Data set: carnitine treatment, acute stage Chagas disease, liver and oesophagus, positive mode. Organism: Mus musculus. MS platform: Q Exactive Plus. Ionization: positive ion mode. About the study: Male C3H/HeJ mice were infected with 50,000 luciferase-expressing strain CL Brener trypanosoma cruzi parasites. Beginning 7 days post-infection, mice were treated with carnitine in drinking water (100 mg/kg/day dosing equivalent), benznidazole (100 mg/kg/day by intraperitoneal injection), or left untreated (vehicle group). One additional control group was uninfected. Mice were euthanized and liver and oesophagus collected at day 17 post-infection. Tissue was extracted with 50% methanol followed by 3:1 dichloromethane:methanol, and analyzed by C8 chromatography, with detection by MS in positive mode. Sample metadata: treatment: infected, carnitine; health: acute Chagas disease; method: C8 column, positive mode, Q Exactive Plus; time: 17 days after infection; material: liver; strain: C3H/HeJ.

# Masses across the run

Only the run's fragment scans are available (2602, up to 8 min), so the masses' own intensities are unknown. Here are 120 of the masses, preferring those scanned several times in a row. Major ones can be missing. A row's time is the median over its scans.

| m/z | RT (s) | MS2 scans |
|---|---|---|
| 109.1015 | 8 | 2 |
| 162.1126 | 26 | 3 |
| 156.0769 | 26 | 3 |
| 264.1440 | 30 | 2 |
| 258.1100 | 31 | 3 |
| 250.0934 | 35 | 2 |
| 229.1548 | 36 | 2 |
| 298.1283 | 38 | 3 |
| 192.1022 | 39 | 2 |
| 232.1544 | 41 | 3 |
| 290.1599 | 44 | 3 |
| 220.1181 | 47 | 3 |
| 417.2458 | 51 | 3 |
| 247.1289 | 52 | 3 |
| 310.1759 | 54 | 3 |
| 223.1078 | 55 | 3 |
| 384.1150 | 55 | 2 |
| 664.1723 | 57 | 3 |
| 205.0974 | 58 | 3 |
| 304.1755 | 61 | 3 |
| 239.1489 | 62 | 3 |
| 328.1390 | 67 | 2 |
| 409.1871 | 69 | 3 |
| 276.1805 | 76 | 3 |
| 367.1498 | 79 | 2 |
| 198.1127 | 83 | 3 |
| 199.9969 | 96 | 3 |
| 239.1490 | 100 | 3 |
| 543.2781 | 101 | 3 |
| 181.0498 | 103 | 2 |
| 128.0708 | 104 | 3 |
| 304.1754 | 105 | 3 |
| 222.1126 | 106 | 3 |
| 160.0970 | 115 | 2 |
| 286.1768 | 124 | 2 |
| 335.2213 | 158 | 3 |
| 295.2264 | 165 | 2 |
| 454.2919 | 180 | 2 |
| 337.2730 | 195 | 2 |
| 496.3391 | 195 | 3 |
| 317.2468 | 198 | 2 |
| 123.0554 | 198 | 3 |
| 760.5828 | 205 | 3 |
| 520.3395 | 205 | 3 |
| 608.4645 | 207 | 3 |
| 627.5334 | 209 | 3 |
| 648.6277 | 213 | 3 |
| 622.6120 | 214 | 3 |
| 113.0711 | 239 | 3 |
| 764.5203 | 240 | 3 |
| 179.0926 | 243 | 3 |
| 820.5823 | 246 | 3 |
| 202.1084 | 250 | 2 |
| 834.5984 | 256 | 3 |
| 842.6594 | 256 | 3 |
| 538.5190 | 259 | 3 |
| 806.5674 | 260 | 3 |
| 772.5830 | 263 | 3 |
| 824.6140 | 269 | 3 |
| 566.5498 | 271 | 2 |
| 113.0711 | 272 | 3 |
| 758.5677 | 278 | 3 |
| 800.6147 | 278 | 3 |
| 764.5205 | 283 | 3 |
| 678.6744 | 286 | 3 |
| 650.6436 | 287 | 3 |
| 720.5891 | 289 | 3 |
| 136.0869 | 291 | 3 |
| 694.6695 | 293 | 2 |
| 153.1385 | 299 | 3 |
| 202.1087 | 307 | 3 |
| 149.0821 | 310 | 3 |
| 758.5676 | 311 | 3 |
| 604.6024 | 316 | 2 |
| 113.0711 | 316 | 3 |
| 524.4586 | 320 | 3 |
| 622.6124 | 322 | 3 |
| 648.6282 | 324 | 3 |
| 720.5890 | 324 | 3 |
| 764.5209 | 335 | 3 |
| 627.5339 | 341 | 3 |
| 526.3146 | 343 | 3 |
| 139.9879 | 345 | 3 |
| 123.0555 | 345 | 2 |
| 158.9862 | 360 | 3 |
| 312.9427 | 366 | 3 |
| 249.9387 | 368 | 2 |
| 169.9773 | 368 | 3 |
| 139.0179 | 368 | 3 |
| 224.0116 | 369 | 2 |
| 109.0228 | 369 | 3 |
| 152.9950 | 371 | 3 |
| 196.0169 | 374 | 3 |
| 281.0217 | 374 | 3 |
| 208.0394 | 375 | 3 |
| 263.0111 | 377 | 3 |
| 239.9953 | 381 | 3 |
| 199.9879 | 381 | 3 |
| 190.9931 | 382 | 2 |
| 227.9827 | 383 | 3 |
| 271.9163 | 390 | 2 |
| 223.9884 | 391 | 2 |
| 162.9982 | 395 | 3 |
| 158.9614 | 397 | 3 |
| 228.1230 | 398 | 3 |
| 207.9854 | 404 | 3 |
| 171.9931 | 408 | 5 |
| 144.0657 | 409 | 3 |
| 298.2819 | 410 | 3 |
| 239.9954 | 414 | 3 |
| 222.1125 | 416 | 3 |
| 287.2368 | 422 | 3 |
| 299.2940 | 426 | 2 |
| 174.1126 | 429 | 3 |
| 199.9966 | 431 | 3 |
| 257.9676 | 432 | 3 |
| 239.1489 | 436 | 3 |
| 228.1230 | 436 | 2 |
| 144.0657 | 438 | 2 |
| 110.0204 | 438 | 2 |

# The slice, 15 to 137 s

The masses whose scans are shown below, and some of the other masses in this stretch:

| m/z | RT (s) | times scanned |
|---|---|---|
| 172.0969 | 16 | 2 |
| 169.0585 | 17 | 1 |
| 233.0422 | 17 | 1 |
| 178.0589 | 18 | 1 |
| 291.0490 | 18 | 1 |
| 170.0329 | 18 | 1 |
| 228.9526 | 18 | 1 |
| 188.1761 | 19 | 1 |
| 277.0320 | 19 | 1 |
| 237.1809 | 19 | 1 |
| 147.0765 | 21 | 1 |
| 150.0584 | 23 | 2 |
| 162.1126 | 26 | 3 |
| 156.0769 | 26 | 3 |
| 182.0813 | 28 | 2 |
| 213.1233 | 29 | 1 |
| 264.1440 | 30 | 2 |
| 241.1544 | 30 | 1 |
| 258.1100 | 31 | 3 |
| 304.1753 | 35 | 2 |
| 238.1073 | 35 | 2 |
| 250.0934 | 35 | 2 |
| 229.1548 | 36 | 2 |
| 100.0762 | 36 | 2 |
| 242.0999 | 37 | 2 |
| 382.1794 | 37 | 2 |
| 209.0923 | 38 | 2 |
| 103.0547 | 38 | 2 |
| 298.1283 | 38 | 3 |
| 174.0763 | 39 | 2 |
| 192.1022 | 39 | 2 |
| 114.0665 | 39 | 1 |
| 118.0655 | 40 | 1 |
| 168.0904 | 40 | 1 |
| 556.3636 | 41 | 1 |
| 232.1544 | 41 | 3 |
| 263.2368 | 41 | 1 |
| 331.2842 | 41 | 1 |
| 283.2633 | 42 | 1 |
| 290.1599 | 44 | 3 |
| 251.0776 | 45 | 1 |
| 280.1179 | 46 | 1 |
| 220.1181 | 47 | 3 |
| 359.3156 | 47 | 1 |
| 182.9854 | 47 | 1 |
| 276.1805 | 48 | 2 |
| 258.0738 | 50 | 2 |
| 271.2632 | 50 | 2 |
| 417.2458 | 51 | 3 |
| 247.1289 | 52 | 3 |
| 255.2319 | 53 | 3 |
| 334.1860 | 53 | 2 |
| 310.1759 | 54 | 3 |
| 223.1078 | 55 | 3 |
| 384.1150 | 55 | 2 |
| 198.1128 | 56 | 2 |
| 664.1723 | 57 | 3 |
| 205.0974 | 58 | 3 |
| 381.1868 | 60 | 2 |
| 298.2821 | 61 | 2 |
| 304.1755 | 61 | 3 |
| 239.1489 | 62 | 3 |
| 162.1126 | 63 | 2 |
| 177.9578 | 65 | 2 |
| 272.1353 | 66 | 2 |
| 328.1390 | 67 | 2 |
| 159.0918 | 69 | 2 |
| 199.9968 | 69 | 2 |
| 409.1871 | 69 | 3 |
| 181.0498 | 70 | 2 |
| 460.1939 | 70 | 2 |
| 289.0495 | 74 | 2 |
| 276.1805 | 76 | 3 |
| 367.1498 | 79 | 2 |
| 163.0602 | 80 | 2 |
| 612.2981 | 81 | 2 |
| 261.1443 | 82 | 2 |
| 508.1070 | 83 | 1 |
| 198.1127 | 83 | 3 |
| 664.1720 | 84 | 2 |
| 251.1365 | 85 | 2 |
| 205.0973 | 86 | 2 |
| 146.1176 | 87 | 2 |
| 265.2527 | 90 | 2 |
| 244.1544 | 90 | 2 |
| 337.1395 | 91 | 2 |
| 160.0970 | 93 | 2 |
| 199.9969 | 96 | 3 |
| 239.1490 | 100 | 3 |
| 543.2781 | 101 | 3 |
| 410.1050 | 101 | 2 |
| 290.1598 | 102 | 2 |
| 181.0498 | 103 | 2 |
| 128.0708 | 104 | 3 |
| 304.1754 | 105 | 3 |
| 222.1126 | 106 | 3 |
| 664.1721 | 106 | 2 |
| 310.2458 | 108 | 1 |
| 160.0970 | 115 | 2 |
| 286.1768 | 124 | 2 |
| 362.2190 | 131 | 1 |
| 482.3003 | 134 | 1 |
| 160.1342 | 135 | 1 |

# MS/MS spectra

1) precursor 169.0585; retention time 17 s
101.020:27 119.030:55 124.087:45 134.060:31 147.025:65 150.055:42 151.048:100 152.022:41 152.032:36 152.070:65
Likely Glutamine, NC(=O)CCC(N)C(=O)O (C5H10N2O3, [M+Na]+). Some main peaks are unassigned, so the spectrum may be mixed.

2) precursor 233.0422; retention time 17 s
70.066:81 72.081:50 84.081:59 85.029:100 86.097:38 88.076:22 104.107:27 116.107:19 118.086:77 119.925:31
Low-mass fragments fit 88.076 C4H10NO+, 85.029 C4H5O2+, 84.081 C5H10N+, 72.081 C4H10N+, 70.066 C4H8N+. Often a marker: 84.081 (lysine or pipecolate immonium), 70.066 (proline immonium); isomers are possible. No formula scored well. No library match.

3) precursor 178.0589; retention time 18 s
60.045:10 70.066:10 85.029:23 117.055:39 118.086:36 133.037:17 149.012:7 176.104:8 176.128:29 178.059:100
Best ion formula, uncertain: C6H9N3NaO2+.

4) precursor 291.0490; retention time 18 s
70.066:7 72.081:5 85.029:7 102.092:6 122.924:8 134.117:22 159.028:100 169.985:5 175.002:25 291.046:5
Best ion formula, uncertain: C10H12KN4O4+. This ion alone may not settle the call.
Assigned peaks: m/z 291.046 C10H12KN4O4+ precursor | m/z 175.002 C5H4KN4O+ | m/z 169.985 C4H5KNO4+ | m/z 85.029 C4H5O2+ | m/z 72.081 C4H10N+ | m/z 70.066 C4H8N+

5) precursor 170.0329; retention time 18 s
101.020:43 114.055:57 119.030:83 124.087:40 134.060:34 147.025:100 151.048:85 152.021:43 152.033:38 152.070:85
No formula scored well. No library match.

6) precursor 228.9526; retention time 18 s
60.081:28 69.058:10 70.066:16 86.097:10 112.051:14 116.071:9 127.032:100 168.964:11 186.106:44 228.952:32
No formula scored well. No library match.

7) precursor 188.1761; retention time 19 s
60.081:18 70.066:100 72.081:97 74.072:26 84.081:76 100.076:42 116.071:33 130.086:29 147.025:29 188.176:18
Formula C9H21N3O, ion [M+H]+. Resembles N1-Acetylspermidine (CC(=O)NCCCNCCCCN) but not peak for peak; possibly an isomer. Belongs to Organic acids and derivatives > Carboximidic acids and derivatives.
Assigned peaks: m/z 188.176 C9H22N3O+ precursor | m/z 100.076 C5H10NO+ loss of C4H12N2 | m/z 84.081 C5H10N+ | m/z 72.081 C4H10N+ | m/z 70.066 C4H8N+ | m/z 60.081 C3H10N+

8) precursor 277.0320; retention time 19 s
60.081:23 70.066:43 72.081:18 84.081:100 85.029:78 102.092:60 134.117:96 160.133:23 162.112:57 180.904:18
Low-mass fragments fit 85.029 C4H5O2+, 72.081 C4H10N+, 70.066 C4H8N+, 60.081 C3H10N+. Often a marker: 85.029 (the acylcarnitine marker), 70.066 (proline immonium); isomers are possible. No formula scored well. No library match.

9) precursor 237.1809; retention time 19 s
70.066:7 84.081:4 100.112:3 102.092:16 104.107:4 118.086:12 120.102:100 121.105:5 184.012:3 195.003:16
Best ion formula, uncertain: C10H25N2O4+. This spectrum alone may not be enough to confirm it.
Assigned peaks: m/z 120.102 C5H14NO2+ | m/z 118.086 C5H12NO2+ | m/z 102.092 C5H12NO+ | m/z 70.066 C4H8N+

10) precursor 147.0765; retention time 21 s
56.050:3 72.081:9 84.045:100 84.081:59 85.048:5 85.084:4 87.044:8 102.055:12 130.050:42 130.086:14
Elutes with scan 1, and the two masses fit one molecule, C5H10N2O3, as [M+Na]+ there and [M+H]+ here. Likely Glutamine, NC(=O)CCC(N)C(=O)O (C5H10N2O3, [M+H]+).
Assigned peaks: m/z 130.050 C5H8NO3+ loss of NH3 | m/z 102.055 C4H8NO2+ loss of CH3NO | m/z 87.044 C4H7O2+ loss of CH4N2O | m/z 84.045 C4H6NO+ loss of CH5NO2 | m/z 72.081 C4H10N+ loss of CHNO3
Ranked candidates for C5H10N2O3 [M+H]+: Glutamine, NC(=O)CCC(N)C(=O)O (89%) | other (11%)

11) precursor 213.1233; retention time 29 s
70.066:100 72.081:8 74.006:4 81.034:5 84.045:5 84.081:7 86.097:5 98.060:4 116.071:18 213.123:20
Ion formula C10H17N2O3+; adduct and structure open.
Assigned peaks: m/z 213.123 C10H17N2O3+ precursor | m/z 116.071 C5H10NO2+ loss of C5H7NO | m/z 86.097 C5H12N+ | m/z 84.081 C5H10N+ | m/z 84.045 C4H6NO+ | m/z 81.034 C5H5O+ | m/z 72.081 C4H10N+ | m/z 70.066 C4H8N+

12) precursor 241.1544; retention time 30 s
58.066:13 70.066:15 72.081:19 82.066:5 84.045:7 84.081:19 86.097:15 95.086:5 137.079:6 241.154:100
Ion formula C12H21N2O3+; adduct and structure open.
Assigned peaks: m/z 241.154 C12H21N2O3+ precursor | m/z 95.086 C7H11+ | m/z 86.097 C5H12N+ | m/z 84.081 C5H10N+ | m/z 84.045 C4H6NO+ | m/z 82.066 C5H8N+ | m/z 72.081 C4H10N+ | m/z 70.066 C4H8N+ | m/z 58.066 C3H8N+

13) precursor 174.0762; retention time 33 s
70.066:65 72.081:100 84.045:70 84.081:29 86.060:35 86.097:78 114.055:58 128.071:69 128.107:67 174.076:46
C7H12NO4+; most likely C7H11NO4 as [M+H]+. No structure assigned.
Assigned peaks: m/z 174.076 C7H12NO4+ precursor | m/z 128.071 C6H10NO2+ loss of CH2O2 | m/z 114.055 C5H8NO2+ loss of C2H4O2 | m/z 86.097 C5H12N+ loss of C2O4 | m/z 86.060 C4H8NO+ loss of C3H4O3 | m/z 84.081 C5H10N+ loss of C2H2O4 | m/z 84.045 C4H6NO+ loss of C3H6O3 | m/z 72.081 C4H10N+ | m/z 70.066 C4H8N+

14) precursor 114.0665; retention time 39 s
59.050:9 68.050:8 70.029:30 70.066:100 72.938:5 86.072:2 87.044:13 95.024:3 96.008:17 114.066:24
Best ion formula, uncertain: C4H8N3O+.

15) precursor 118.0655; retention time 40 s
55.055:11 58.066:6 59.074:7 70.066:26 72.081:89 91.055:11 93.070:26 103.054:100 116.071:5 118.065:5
Best ion formula, uncertain: C8H8N+. May be an in-source fragment.

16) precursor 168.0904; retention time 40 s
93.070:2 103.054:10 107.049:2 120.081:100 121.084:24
Low-mass fragments fit 120.081 C8H10N+, 103.054 C8H7+. Often a marker: 120.081 (phenylalanine immonium); isomers are possible. No formula scored well. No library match.

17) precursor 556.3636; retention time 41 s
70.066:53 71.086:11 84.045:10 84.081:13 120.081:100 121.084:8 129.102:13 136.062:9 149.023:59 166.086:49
Low-mass fragments fit 120.081 C8H10N+, 84.081 C5H10N+, 84.045 C4H6NO+, 71.086 C5H11+, 70.066 C4H8N+. Often a marker: 120.081 (phenylalanine immonium), 70.066 (proline immonium); isomers are possible. No formula scored well. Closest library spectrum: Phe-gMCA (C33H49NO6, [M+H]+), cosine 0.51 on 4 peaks; too weak to name it.

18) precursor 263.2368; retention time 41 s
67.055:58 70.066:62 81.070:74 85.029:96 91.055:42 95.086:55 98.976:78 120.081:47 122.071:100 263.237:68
Low-mass fragments fit 95.086 C7H11+, 91.055 C7H7+, 81.070 C6H9+, 67.055 C5H7+. Often a marker: 91.055 (benzyl or tropylium); isomers are possible. No formula scored well. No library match.

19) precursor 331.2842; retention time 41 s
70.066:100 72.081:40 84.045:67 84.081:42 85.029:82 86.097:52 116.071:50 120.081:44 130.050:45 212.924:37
Low-mass fragments fit 130.050 C5H8NO3+, 120.081 C8H10N+, 116.071 C5H10NO2+, 86.097 C5H12N+, 85.029 C4H5O2+, 84.081 C5H10N+, 84.045 C4H6NO+, 72.081 C4H10N+, 70.066 C4H8N+. Often a marker: 120.081 (phenylalanine immonium), 86.097 (leucine or isoleucine immonium), 84.081 (lysine or pipecolate immonium); isomers are possible. No formula scored well. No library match.

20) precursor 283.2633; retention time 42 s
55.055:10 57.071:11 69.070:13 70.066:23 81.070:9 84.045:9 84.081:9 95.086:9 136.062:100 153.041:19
Low-mass fragments fit 95.086 C7H11+, 81.070 C6H9+, 70.066 C4H8N+, 69.070 C5H9+, 57.071 C4H9+, 55.055 C4H7+. Often a marker: 70.066 (proline immonium); isomers are possible. No formula scored well. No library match.

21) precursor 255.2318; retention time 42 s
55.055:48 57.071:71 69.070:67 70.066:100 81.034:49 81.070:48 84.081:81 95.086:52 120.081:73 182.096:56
Low-mass fragments fit 95.086 C7H11+, 81.070 C6H9+, 69.070 C5H9+, 57.071 C4H9+, 55.055 C4H7+. No formula scored well. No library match.

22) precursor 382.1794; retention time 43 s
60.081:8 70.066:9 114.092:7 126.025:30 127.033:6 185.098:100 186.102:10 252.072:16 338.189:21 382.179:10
Reads as metal adduct ion.

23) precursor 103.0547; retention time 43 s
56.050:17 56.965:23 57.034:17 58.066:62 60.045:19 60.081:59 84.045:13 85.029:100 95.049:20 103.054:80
Best ion formula, uncertain: C8H7+. This spectrum alone may not be enough to confirm it. Some main peaks are unassigned, so the spectrum may be mixed.

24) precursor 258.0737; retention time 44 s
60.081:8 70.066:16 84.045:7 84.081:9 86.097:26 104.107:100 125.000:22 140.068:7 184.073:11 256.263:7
Ion formula C12H13NNaO4+; adduct and structure open. This ion alone may not settle the call.

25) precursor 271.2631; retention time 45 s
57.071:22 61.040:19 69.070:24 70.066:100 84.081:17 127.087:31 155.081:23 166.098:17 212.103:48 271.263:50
Low-mass fragments fit 70.066 C4H8N+, 69.070 C5H9+, 57.071 C4H9+. Often a marker: 70.066 (proline immonium); isomers are possible. No formula scored well. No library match.

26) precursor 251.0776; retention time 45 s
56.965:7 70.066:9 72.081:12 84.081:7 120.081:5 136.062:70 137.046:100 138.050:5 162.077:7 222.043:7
C10H11N4O4+; most likely C10H10N4O4 as [M+H]+. No structure assigned. This scan alone may not settle the call.
Assigned peaks: m/z 137.046 C5H5N4O+ | m/z 120.081 C8H10N+ | m/z 70.066 C4H8N+
Ranked candidates for C10H10N4O4 [M+H]+: O=c1[nH]cnc2c1ncn2C1OC(CO)=CC1O (8%) | O=c1[nH]cnc2c1ncn2C1C=C(O)C(CO)O1 (in silico) (4%) | other (88%)

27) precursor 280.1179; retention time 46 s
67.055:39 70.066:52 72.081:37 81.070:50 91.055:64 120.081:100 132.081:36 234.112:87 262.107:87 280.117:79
Ion formula C14H18NO5+; adduct and structure open.
Assigned peaks: m/z 280.117 C14H18NO5+ precursor | m/z 262.107 C14H16NO4+ loss of H2O | m/z 234.112 C13H16NO3+ loss of CH2O2 | m/z 132.081 C9H10N+ | m/z 120.081 C8H10N+ | m/z 91.055 C7H7+ | m/z 81.070 C6H9+ | m/z 72.081 C4H10N+ | m/z 70.066 C4H8N+ | m/z 67.055 C5H7+

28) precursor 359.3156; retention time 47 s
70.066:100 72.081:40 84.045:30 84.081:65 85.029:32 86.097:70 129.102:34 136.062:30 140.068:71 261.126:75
Low-mass fragments fit 86.097 C5H12N+, 85.029 C4H5O2+, 84.081 C5H10N+, 84.045 C4H6NO+, 72.081 C4H10N+, 70.066 C4H8N+. Often a marker: 86.097 (leucine or isoleucine immonium), 84.081 (lysine or pipecolate immonium), 84.045 (glutamate or glutamine fragment); isomers are possible. No formula scored well. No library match.

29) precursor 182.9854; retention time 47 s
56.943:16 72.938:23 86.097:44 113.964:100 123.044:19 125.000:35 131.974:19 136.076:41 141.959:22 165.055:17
Reads as iron adduct ion (FeC5H7N2O2+).

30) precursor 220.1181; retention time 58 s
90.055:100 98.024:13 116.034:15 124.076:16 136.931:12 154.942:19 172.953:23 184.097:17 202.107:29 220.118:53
Level 3: C9H17NO5 | [M+H]+ | pantothenic acid or isomer | C(CC(=O)O)NC(=O)C(O)C(C)(C)CO. Belongs to Organooxygen compounds.
Assigned peaks: m/z 220.118 C9H18NO5+ precursor | m/z 202.107 C9H16NO4+ loss of H2O | m/z 184.097 C9H14NO3+ loss of 2 H2O | m/z 124.076 C7H10NO+ | m/z 116.034 C4H6NO3+ | m/z 98.024 C4H4NO2+ | m/z 90.055 C3H8NO2+

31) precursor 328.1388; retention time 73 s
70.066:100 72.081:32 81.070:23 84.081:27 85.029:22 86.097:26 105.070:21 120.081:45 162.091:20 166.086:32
C15H22NO7+; most likely C15H21NO7 as [M+H]+. No structure assigned.
Assigned peaks: m/z 166.086 C9H12NO2+ | m/z 162.091 C10H12NO+ | m/z 120.081 C8H10N+ | m/z 105.070 C8H9+ | m/z 86.097 C5H12N+ | m/z 85.029 C4H5O2+ | m/z 84.081 C5H10N+ | m/z 81.070 C6H9+ | m/z 72.081 C4H10N+ | m/z 70.066 C4H8N+
Ranked candidates for C15H21NO7 [M+H]+: O=CC(NC(Cc1ccccc1)C(=O)O)C(O)C(O)C(O)CO (22%) | O=C(O)C(Cc1ccccc1)NC1OC(CO)C(O)C(O)C1O (in silico) (8%) | other (70%)

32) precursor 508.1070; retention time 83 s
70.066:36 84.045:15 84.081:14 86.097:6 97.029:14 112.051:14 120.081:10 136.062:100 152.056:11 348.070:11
Low-mass fragments fit 120.081 C8H10N+, 112.051 C4H6N3O+, 97.029 C5H5O2+, 86.097 C5H12N+, 84.081 C5H10N+, 84.045 C4H6NO+, 70.066 C4H8N+. Often a marker: 84.045 (glutamate or glutamine fragment), 70.066 (proline immonium); isomers are possible. Tentative formulas, best first: C16H23N5O12P+, score 0.09. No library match.

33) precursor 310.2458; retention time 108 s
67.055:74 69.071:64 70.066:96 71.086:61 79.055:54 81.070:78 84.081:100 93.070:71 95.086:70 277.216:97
Low-mass fragments fit 95.086 C7H11+, 93.070 C7H9+, 84.081 C5H10N+, 81.070 C6H9+, 79.055 C6H7+, 71.086 C5H11+, 70.066 C4H8N+, 69.071 C5H9+, 67.055 C5H7+. Often a marker: 84.081 (lysine or pipecolate immonium), 70.066 (proline immonium); isomers are possible. No formula scored well. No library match.

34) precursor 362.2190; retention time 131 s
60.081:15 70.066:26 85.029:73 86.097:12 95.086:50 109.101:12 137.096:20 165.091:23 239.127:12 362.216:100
Likely the lipid CAR 10:1;O3 (C17H31NO7, [M+H]+).
Assigned peaks: m/z 362.216 C17H32NO7+ precursor | m/z 165.091 C10H13O2+ | m/z 137.096 C9H13O+ | m/z 109.101 C8H13+ | m/z 95.086 C7H11+ | m/z 86.097 C5H12N+ | m/z 85.029 C4H5O2+ | m/z 70.066 C4H8N+ | m/z 60.081 C3H10N+

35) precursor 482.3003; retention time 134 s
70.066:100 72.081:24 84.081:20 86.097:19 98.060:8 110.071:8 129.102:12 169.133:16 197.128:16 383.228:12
C23H40N5O6+; most likely C23H39N5O6 as [M+H]+. No structure assigned. Likely class: Polypeptides.
Assigned peaks: m/z 383.228 C18H31N4O5+ loss of C5H9NO | m/z 197.128 C10H17N2O2+ | m/z 169.133 C9H17N2O+ | m/z 129.102 C6H13N2O+ | m/z 110.071 C5H8N3+ | m/z 98.060 C5H8NO+ | m/z 86.097 C5H12N+ | m/z 84.081 C5H10N+ | m/z 72.081 C4H10N+ | m/z 70.066 C4H8N+
Ranked candidates for C23H39N5O6 [M+H]+: CC(NC(=O)C(NC(=O)C1CCCN1C(=O)C1CCCN1C(=O)C(N)C(C)C)C(C)C)C(=O)O (in silico) (17%) | other (83%)

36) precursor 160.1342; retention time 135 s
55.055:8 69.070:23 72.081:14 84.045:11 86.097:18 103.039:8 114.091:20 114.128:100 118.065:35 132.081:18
Ion formula C8H18NO2+; adduct and structure open. Likely class: Carboxylic acids and derivatives.
Assigned peaks: m/z 114.128 C7H16N+ loss of CH2O2 | m/z 114.091 C6H12NO+ loss of C2H6O | m/z 86.097 C5H12N+ loss of C3H6O2 | m/z 84.045 C4H6NO+ | m/z 72.081 C4H10N+ loss of C4H8O2 | m/z 69.070 C5H9+ loss of C3H9NO2 | m/z 55.055 C4H7+

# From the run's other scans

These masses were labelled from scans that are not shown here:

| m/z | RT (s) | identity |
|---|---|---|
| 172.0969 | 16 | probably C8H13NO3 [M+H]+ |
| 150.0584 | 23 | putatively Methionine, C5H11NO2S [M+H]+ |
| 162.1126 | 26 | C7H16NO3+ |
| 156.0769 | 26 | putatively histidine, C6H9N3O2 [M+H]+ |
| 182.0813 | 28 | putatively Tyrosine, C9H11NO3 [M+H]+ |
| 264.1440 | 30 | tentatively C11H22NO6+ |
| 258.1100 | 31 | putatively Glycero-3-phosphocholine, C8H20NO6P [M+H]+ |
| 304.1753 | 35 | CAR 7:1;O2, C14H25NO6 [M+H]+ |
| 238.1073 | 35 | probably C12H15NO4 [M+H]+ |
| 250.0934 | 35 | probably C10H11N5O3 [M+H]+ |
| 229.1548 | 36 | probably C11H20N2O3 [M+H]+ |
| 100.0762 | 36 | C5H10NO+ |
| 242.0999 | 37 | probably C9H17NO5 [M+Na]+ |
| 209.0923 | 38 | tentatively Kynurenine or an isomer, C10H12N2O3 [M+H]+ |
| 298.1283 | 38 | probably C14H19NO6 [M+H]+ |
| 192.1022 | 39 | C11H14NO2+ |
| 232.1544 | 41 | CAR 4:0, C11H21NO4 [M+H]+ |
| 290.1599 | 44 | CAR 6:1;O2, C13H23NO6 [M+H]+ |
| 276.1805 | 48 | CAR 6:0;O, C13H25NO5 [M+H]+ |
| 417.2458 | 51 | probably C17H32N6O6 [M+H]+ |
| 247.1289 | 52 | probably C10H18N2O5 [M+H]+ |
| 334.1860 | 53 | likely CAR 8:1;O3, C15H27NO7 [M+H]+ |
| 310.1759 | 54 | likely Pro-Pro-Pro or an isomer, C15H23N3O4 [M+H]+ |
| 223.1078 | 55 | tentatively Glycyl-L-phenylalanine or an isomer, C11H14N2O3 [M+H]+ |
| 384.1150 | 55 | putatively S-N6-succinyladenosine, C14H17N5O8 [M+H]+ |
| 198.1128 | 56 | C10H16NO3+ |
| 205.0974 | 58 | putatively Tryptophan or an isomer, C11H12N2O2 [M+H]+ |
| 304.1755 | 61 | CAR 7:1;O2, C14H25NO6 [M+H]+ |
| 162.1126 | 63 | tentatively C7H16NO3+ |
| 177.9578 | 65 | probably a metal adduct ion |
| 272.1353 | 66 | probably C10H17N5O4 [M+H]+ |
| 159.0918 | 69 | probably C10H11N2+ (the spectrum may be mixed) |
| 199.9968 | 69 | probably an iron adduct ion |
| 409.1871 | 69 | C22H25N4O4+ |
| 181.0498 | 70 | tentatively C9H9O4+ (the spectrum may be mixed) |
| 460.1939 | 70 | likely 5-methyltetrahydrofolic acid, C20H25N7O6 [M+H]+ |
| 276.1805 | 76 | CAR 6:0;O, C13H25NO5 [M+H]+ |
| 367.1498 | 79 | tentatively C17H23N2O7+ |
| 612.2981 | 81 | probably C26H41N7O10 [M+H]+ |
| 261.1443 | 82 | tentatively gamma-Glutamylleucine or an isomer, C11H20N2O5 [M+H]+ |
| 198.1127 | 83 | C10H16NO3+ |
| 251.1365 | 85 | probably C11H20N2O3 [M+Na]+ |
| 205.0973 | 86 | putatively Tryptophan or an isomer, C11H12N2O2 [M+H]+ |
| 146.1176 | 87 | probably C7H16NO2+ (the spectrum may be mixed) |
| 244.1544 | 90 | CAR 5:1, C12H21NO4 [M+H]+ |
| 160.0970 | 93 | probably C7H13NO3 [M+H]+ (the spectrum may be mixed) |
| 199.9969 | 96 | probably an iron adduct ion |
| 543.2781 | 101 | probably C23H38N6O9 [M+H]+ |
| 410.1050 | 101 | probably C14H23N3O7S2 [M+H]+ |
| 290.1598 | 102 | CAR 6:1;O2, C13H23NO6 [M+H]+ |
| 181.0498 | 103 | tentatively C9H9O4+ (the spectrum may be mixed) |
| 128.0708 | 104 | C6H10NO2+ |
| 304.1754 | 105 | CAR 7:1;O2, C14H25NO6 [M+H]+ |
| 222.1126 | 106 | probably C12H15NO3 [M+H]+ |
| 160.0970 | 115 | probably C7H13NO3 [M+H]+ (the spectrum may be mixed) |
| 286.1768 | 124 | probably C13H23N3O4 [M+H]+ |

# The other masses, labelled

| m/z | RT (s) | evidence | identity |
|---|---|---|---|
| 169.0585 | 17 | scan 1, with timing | probably [M+Na]+ of the molecule that gives 147.0765 (likely Glutamine) |
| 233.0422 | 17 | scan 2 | unknown |
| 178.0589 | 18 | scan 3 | tentatively C6H9N3NaO2+ |
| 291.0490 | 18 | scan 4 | tentatively C10H12KN4O4+ |
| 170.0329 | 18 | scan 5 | unknown |
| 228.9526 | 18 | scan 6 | unknown |
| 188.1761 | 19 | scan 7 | tentatively N1-Acetylspermidine or an isomer, C9H21N3O [M+H]+ |
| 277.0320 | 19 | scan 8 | unknown |
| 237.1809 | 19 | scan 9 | tentatively C10H25N2O4+ |
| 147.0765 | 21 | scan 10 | likely Glutamine, C5H10N2O3 [M+H]+ |
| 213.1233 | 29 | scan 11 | C10H17N2O3+ |
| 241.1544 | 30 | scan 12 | C12H21N2O3+ |
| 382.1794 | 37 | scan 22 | probably a metal adduct ion |
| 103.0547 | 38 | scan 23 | tentatively C8H7+ (the spectrum may be mixed) |
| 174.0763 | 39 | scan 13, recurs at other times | probably C7H11NO4 [M+H]+ (perhaps background, or a peak's tail) |
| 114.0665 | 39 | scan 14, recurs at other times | tentatively C4H8N3O+ (perhaps background, or a peak's tail) |
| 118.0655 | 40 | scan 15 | tentatively C8H8N+ |
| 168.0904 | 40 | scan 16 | unknown |
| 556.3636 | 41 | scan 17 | unknown |
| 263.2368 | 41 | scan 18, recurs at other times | unknown (perhaps background, or a peak's tail) |
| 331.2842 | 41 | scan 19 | unknown |
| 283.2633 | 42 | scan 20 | unknown |
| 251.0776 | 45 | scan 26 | probably C10H10N4O4 [M+H]+ |
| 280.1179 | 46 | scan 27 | C14H18NO5+ |
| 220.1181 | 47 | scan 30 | tentatively pantothenic acid or an isomer, C9H17NO5 [M+H]+ |
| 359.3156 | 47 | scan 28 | unknown |
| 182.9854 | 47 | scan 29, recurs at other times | probably an iron adduct ion (perhaps background, or a peak's tail) |
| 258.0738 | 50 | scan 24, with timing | probably C12H13NNaO4+, though it may just be [M+K]+ of the molecule that gives 220.1181 (tentatively pantothenic acid or an isomer) |
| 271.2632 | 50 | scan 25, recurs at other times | unknown (perhaps background, or a peak's tail) |
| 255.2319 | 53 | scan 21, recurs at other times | unknown (perhaps background, or a peak's tail) |
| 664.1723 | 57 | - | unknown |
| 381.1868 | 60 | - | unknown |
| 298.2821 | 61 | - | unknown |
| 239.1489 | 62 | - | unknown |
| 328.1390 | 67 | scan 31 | probably C15H21NO7 [M+H]+ |
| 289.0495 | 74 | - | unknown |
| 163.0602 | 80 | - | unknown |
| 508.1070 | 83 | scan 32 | unknown |
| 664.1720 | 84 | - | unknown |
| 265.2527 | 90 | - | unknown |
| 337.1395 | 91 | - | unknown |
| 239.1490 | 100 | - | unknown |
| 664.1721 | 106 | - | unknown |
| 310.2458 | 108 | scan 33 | unknown |
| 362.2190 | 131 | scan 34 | likely CAR 10:1;O3, C17H31NO7 [M+H]+ |
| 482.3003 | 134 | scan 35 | probably C23H39N5O6 [M+H]+ |
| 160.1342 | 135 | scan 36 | C8H18NO2+ |

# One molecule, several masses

- At 21 s, 2 masses probably come from one molecule, likely Glutamine (C5H10N2O3): 147.0765 [M+H]+ and 169.0585 [M+Na]+.